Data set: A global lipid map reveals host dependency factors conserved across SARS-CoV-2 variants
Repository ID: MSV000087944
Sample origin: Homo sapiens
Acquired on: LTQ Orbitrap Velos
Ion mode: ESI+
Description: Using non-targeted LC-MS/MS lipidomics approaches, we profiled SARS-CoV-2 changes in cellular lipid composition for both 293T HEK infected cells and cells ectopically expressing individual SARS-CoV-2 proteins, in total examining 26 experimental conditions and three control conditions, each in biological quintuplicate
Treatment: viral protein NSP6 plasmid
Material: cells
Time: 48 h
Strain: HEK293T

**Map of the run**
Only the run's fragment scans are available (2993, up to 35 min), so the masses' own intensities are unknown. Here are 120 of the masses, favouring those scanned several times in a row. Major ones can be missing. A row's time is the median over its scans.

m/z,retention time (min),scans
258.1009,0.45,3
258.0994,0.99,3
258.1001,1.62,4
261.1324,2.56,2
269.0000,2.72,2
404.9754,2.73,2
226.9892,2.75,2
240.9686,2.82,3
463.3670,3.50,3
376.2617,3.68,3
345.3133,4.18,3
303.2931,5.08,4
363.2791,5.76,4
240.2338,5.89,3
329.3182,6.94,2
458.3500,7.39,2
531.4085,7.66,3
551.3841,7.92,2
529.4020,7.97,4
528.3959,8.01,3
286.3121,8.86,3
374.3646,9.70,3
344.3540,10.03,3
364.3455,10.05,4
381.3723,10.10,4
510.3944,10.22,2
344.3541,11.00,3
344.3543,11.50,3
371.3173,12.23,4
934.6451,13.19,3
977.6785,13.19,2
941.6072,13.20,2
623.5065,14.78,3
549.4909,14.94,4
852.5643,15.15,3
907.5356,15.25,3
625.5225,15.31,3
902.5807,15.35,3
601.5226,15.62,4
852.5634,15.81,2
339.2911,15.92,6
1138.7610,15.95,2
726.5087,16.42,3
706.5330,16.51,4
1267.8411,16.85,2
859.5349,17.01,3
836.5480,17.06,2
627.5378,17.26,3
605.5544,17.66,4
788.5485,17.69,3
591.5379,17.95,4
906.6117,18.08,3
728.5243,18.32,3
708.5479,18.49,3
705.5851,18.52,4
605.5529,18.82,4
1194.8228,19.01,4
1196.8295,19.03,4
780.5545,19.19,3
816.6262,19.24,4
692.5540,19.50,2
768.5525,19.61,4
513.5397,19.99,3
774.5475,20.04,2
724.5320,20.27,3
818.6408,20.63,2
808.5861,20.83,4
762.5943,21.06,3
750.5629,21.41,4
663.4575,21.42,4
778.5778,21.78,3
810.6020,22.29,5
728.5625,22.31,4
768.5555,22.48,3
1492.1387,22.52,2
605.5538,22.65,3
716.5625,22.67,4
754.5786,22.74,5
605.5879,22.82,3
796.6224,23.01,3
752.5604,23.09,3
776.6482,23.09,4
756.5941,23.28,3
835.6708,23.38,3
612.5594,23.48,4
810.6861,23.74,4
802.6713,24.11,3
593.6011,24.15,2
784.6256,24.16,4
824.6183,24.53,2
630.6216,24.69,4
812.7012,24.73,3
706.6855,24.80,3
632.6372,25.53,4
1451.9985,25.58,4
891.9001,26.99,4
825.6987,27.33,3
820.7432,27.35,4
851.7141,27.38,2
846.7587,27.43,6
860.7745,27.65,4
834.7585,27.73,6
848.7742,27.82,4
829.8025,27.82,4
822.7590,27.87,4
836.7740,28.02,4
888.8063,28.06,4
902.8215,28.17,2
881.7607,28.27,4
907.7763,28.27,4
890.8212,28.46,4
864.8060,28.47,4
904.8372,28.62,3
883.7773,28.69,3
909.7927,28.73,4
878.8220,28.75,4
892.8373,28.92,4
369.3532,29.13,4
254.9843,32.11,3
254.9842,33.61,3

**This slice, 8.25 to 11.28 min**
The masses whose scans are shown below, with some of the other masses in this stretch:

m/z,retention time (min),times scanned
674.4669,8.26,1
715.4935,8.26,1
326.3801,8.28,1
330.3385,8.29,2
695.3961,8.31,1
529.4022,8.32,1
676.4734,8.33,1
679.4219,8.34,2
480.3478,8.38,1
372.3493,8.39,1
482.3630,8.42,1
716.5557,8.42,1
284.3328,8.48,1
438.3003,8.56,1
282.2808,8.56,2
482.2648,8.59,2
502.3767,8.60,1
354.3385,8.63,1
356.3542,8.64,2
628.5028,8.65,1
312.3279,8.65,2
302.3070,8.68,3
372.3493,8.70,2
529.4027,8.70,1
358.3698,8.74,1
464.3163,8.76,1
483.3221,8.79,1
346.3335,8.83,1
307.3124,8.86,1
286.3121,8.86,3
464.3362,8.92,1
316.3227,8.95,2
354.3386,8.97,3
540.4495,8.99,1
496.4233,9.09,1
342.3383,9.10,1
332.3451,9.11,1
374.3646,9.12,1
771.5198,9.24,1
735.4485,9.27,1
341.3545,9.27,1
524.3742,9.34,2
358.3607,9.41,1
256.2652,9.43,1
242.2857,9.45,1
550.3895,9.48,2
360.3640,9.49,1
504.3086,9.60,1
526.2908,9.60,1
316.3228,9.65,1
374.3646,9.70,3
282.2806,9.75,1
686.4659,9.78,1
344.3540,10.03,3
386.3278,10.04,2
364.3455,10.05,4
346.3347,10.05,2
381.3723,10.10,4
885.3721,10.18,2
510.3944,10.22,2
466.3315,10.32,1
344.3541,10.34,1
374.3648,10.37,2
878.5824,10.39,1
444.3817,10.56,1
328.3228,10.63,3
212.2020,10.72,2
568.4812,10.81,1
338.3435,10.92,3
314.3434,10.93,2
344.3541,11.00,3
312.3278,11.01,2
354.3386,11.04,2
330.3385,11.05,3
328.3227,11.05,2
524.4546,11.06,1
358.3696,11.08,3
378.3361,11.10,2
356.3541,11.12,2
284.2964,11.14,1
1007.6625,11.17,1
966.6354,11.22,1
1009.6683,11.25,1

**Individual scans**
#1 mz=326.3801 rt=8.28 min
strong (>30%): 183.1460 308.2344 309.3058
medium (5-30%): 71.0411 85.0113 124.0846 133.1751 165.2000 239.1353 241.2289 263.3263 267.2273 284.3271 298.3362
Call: Best ion formula, uncertain: C22H48N+. A better scan would help confirm this. Much of the strong signal is not assigned to this ion.

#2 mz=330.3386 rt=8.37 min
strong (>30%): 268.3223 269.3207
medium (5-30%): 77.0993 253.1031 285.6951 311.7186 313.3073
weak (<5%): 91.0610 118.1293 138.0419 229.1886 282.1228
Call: Best ion formula, uncertain: C20H44NO2+.

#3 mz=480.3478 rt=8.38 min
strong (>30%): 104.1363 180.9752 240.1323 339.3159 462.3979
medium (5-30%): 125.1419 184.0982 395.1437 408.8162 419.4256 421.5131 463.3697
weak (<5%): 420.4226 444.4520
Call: Best ion formula, uncertain: C24H51NO6P+. A better scan would help confirm this. Much of the strong signal is not assigned to this ion.

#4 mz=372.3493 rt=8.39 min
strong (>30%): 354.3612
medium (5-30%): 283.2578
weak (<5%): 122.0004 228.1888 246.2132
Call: Best ion formula, uncertain: C22H46NO3+. Much of the strong signal is not assigned to this ion.

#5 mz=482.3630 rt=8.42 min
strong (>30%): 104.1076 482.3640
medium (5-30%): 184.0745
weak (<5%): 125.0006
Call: Probably LPC O-16:0, C24H52NO6P, as [M+H]+. Estimated probability 0.84.
Peak assignments: m/z 104.1076 C5H14NO+ | m/z 184.0745 C5H15NO4P+ | m/z 482.3640 C24H53NO6P+ (precursor)

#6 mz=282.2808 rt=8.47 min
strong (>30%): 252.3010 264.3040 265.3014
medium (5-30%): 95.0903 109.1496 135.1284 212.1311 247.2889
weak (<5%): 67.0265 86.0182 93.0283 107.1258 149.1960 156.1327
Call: Best ion formula, uncertain: C18H36NO+. A better scan would help confirm this. Much of the strong signal is not assigned to this ion.

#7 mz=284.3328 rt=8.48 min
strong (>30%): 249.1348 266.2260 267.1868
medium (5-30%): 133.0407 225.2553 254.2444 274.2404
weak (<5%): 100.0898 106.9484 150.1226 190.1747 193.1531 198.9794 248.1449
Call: Best ion formula, uncertain: C19H42N+. Much of the strong signal is not assigned to this ion.

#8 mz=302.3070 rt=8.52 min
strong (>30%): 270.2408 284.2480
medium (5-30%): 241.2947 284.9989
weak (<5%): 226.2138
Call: The ion is C18H40NO2+. Much of the strong signal is not assigned to this ion.

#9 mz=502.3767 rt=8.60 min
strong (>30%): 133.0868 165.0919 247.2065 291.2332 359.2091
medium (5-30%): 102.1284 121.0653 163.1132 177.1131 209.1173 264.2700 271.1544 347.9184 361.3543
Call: Tentatively CCCCCCCCCc1ccc(OCCOCCOCCOCCOCCOCCO)cc1 or a related isomer (C27H48O7, [M+NH4]+). Estimated probability 0.51. Class: Benzene and substituted derivatives.
Structure candidates for C27H48O7 [M+NH4]+, most likely first: CCCCCCCCCc1ccc(OCCOCCOCCOCCOCCOCCO)cc1 (37%) | CCCCCCC(C)(C)c1ccc(OCCOCCOCCOCCOCCOCCO)cc1 (29%) | CCC(C)CCC(CC)c1ccc(OCCOCCOCCOCCOCCOCCO)cc1 (4%) | something else (30%)
Peak assignments: m/z 121.0653 C8H9O+ | m/z 163.1132 C11H15O+ | m/z 165.0919 C10H13O2+ | m/z 247.2065 C17H27O+ | m/z 264.2700 C18H34N+ | m/z 359.2091 C18H31O7+

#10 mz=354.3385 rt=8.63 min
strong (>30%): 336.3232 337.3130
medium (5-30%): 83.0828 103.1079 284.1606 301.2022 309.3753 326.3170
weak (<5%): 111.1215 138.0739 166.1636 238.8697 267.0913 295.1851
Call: Best ion formula, uncertain: C22H44NO2+.

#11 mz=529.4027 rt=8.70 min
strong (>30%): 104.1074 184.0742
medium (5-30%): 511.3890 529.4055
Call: Small ions: 104.1074 C5H14NO+. Formula candidates: C32H53N2O4+, score 0.82.

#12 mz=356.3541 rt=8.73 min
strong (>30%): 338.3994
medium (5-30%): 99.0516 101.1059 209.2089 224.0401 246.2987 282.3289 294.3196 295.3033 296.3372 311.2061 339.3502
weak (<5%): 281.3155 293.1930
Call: Best ion formula, uncertain: C22H46NO2+. Much of the strong signal is not assigned to this ion.

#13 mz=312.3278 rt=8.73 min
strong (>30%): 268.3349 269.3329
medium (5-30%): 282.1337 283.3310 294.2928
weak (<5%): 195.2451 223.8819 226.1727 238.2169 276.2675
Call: Best ion formula, uncertain: C20H42NO+. Another ion of the same compound would help confirm this. Much of the strong signal is not assigned to this ion.

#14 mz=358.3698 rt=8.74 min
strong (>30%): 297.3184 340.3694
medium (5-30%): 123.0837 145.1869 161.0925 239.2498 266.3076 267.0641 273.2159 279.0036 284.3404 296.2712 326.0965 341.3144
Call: The ion is C22H48NO2+. Much of the strong signal is not assigned to this ion.

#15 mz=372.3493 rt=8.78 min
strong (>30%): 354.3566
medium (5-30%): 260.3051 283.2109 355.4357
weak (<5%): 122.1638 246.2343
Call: Best ion formula, uncertain: C22H46NO3+. A better scan would help confirm this. Much of the strong signal is not assigned to this ion.

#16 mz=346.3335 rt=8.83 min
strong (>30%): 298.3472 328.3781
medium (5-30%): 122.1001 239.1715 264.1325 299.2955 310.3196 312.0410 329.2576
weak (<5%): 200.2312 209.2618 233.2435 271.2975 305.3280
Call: Best ion formula, uncertain: C20H44NO3+. Much of the strong signal is not assigned to this ion.

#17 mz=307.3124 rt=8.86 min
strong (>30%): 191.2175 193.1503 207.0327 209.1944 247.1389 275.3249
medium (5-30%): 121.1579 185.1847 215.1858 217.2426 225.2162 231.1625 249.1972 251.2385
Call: Best ion formula, uncertain: C20H39N2+. A better scan would help confirm this. Much of the strong signal is not assigned to this ion.

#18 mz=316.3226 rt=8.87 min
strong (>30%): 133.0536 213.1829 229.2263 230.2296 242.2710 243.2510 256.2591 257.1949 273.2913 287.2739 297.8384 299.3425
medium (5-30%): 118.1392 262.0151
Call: Best ion formula, uncertain: C19H42NO2+. Much of the strong signal is not assigned to this ion.

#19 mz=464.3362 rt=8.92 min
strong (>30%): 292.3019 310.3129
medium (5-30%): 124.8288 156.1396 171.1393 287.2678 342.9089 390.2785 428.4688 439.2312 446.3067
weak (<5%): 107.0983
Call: Small ions: 171.1393 C10H19O2+, 156.1396 C9H18NO+.

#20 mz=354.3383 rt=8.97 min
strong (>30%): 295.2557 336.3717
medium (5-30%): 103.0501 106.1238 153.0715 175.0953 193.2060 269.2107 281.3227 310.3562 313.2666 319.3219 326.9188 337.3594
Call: Best ion formula, uncertain: C22H44NO2+. Much of the strong signal is not assigned to this ion.

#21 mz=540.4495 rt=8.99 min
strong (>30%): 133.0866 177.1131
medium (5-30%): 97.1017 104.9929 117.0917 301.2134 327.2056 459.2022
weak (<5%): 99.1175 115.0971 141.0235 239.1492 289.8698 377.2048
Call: Likely formula C28H58O8 ([M+NH4]+, ion C28H62NO8+). A better scan would help confirm this. Estimated probability 0.92.
Structure candidates for C28H58O8 [M+NH4]+, most likely first: CCCCCCCCCCCCCCOCCOCCOCCOCCOCCOCCOCCO (25%) | something else (75%)
Peak assignments: m/z 97.1017 C7H13+ | m/z 99.1175 C7H15+ | m/z 117.0917 C6H13O2+

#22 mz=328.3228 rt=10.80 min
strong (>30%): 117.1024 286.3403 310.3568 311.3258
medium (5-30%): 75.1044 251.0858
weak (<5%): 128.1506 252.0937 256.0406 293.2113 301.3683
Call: Best ion formula, uncertain: C20H42NO2+. Much of the strong signal is not assigned to this ion.

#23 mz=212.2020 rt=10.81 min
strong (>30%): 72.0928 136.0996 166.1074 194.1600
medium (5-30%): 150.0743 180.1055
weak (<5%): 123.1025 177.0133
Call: Best ion formula, uncertain: C13H26NO+. Much of the strong signal is not assigned to this ion.

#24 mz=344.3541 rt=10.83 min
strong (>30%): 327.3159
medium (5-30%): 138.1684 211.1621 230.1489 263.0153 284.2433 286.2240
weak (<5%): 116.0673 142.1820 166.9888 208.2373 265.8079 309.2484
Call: The ion is C21H46NO2+.

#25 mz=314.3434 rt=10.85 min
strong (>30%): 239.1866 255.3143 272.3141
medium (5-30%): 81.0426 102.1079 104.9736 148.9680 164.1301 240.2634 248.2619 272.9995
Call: Best ion formula, uncertain: C20H44NO+. A better scan would help confirm this. Much of the strong signal is not assigned to this ion.

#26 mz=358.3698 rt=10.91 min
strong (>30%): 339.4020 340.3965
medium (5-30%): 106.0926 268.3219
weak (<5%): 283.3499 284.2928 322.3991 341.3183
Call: Best ion formula, uncertain: C22H48NO2+.

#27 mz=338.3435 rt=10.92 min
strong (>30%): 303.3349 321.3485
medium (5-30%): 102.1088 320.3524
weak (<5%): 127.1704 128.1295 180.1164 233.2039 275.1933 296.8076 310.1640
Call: Best ion formula, uncertain: C22H44NO+. A better scan would help confirm this. Much of the strong signal is not assigned to this ion.

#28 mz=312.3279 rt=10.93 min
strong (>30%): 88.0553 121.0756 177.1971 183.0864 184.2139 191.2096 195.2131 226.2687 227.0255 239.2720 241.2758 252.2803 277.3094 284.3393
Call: The ion is C20H42NO+. A better scan would help confirm this. Much of the strong signal is not assigned to this ion.

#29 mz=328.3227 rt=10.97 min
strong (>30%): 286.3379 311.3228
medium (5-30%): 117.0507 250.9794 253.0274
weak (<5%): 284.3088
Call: Best ion formula, uncertain: C20H42NO2+. Much of the strong signal is not assigned to this ion.

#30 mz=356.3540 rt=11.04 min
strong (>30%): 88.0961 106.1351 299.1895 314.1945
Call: The ion is C22H46NO2+. Much of the strong signal is not assigned to this ion.

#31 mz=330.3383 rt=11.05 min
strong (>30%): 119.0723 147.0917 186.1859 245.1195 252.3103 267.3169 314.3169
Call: The ion is C20H44NO2+. Much of the strong signal is not assigned to this ion.

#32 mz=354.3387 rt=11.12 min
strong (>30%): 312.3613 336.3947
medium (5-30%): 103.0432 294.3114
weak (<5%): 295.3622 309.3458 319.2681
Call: The ion is C22H44NO2+. A better scan would help confirm this. Much of the strong signal is not assigned to this ion.

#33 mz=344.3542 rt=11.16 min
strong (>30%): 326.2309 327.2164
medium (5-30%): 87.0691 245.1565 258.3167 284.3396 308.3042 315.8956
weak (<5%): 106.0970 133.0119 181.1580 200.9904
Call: Best ion formula, uncertain: C21H46NO2+. Much of the strong signal is not assigned to this ion.

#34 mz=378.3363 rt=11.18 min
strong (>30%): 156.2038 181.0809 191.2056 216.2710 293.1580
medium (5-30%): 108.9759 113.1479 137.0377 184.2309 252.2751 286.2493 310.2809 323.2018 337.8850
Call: The ion is C22H45NNaO2+. Another ion of the same compound would help confirm this. Much of the strong signal is not assigned to this ion.

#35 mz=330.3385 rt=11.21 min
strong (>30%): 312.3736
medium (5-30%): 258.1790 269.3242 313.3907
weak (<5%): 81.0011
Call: Best ion formula, uncertain: C20H44NO2+. Much of the strong signal is not assigned to this ion.

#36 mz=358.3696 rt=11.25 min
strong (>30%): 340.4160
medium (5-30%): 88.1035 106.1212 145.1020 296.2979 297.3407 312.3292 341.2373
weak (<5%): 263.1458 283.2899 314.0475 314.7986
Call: The ion is C22H48NO2+.

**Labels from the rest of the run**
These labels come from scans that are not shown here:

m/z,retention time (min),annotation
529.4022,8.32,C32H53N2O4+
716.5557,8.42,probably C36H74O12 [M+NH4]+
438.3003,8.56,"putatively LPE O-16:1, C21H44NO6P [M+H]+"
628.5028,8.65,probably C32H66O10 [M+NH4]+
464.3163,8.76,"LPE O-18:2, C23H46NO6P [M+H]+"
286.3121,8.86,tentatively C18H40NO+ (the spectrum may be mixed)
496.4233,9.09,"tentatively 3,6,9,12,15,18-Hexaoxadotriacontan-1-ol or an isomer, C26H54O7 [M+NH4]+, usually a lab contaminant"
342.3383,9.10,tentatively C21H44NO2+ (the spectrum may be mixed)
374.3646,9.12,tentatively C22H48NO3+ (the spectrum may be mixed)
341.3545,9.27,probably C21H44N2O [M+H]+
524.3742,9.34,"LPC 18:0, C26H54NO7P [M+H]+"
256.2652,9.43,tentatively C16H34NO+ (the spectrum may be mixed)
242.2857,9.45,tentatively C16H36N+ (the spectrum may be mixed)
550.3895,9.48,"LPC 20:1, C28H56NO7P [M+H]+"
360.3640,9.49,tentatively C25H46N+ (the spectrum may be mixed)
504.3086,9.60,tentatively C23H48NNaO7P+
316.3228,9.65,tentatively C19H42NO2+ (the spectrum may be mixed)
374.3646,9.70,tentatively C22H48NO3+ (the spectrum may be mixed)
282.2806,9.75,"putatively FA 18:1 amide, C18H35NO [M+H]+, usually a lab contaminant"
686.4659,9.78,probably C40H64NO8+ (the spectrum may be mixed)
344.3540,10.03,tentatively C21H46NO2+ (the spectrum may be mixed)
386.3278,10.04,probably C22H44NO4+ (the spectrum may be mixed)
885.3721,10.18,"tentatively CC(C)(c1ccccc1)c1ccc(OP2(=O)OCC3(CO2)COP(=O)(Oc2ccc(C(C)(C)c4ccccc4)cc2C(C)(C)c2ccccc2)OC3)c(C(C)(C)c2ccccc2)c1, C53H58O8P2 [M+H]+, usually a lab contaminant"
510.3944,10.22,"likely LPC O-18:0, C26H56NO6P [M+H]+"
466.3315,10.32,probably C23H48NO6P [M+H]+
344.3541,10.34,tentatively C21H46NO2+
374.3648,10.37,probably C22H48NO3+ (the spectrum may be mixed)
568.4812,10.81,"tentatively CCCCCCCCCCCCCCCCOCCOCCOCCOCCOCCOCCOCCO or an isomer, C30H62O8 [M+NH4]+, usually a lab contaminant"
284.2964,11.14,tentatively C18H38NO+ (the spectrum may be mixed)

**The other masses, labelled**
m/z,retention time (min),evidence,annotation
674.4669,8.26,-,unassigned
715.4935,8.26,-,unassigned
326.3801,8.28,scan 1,tentatively C22H48N+ (the spectrum may be mixed)
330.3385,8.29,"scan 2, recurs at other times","tentatively C20H44NO2+ (perhaps background, or a peak's tail)"
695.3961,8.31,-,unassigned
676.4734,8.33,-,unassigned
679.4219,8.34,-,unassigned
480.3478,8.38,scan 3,tentatively C24H51NO6P+ (the spectrum may be mixed)
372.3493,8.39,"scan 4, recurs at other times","tentatively C22H46NO3+ (the spectrum may be mixed) (perhaps background, or a peak's tail)"
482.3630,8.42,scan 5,"likely LPC O-16:0, C24H52NO6P [M+H]+"
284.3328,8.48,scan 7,tentatively C19H42N+ (the spectrum may be mixed)
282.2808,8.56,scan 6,tentatively C18H36NO+ (the spectrum may be mixed)
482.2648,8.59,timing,probably [M+2Na-H]+ of the molecule that gives 438.3003 (putatively LPE O-16:1)
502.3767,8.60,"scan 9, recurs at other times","tentatively CCCCCCCCCc1ccc(OCCOCCOCCOCCOCCOCCO)cc1 or an isomer, C27H48O7 [M+NH4]+, usually a lab contaminant (perhaps background, or a peak's tail)"
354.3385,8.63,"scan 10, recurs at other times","tentatively C22H44NO2+ (perhaps background, or a peak's tail)"
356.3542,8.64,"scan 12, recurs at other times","tentatively C22H46NO2+ (the spectrum may be mixed) (perhaps background, or a peak's tail)"
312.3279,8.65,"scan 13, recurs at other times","tentatively C20H42NO+ (the spectrum may be mixed) (perhaps background, or a peak's tail)"
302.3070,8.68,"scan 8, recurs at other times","probably C18H40NO2+ (the spectrum may be mixed) (perhaps background, or a peak's tail)"
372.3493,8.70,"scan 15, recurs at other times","tentatively C22H46NO3+ (the spectrum may be mixed) (perhaps background, or a peak's tail)"
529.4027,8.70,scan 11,unassigned
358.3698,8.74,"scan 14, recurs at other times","probably C22H48NO2+ (the spectrum may be mixed) (perhaps background, or a peak's tail)"
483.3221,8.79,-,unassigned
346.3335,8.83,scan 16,tentatively C20H44NO3+ (the spectrum may be mixed)
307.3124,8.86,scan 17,tentatively C20H39N2+ (the spectrum may be mixed)
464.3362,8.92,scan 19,unassigned
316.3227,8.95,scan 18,tentatively C19H42NO2+ (the spectrum may be mixed)
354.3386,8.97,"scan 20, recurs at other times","tentatively C22H44NO2+ (the spectrum may be mixed) (perhaps background, or a peak's tail)"
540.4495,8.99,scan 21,probably C28H58O8 [M+NH4]+
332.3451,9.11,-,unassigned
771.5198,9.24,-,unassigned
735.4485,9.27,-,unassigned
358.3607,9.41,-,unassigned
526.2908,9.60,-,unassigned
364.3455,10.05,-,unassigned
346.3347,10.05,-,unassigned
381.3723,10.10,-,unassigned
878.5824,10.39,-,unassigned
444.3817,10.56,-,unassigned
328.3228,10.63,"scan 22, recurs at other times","tentatively C20H42NO2+ (the spectrum may be mixed) (perhaps background, or a peak's tail)"
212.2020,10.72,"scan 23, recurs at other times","tentatively C13H26NO+ (the spectrum may be mixed) (perhaps background, or a peak's tail)"
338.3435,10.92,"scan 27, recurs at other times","tentatively C22H44NO+ (the spectrum may be mixed) (perhaps background, or a peak's tail)"
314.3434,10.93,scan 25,tentatively C20H44NO+ (the spectrum may be mixed)
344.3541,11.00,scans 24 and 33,probably C21H46NO2+
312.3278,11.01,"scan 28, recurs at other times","probably C20H42NO+ (the spectrum may be mixed) (perhaps background, or a peak's tail)"
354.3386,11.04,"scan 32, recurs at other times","probably C22H44NO2+ (the spectrum may be mixed) (perhaps background, or a peak's tail)"
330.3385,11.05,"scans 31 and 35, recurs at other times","probably C20H44NO2+ (the spectrum may be mixed) (perhaps background, or a peak's tail)"
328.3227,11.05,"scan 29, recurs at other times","tentatively C20H42NO2+ (the spectrum may be mixed) (perhaps background, or a peak's tail)"
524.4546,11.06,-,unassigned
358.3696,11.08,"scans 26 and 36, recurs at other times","tentatively C22H48NO2+ (perhaps background, or a peak's tail)"
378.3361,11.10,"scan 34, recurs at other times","probably C22H45NNaO2+ (the spectrum may be mixed) (perhaps background, or a peak's tail)"
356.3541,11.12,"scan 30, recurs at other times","probably C22H46NO2+ (the spectrum may be mixed) (perhaps background, or a peak's tail)"
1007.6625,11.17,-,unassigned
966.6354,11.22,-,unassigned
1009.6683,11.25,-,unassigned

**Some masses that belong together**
- At 8.56 min, 2 masses probably come from one molecule, putatively LPE O-16:1 (C21H44NO6P): 438.3003 [M+H]+ and 482.2648 [M+2Na-H]+.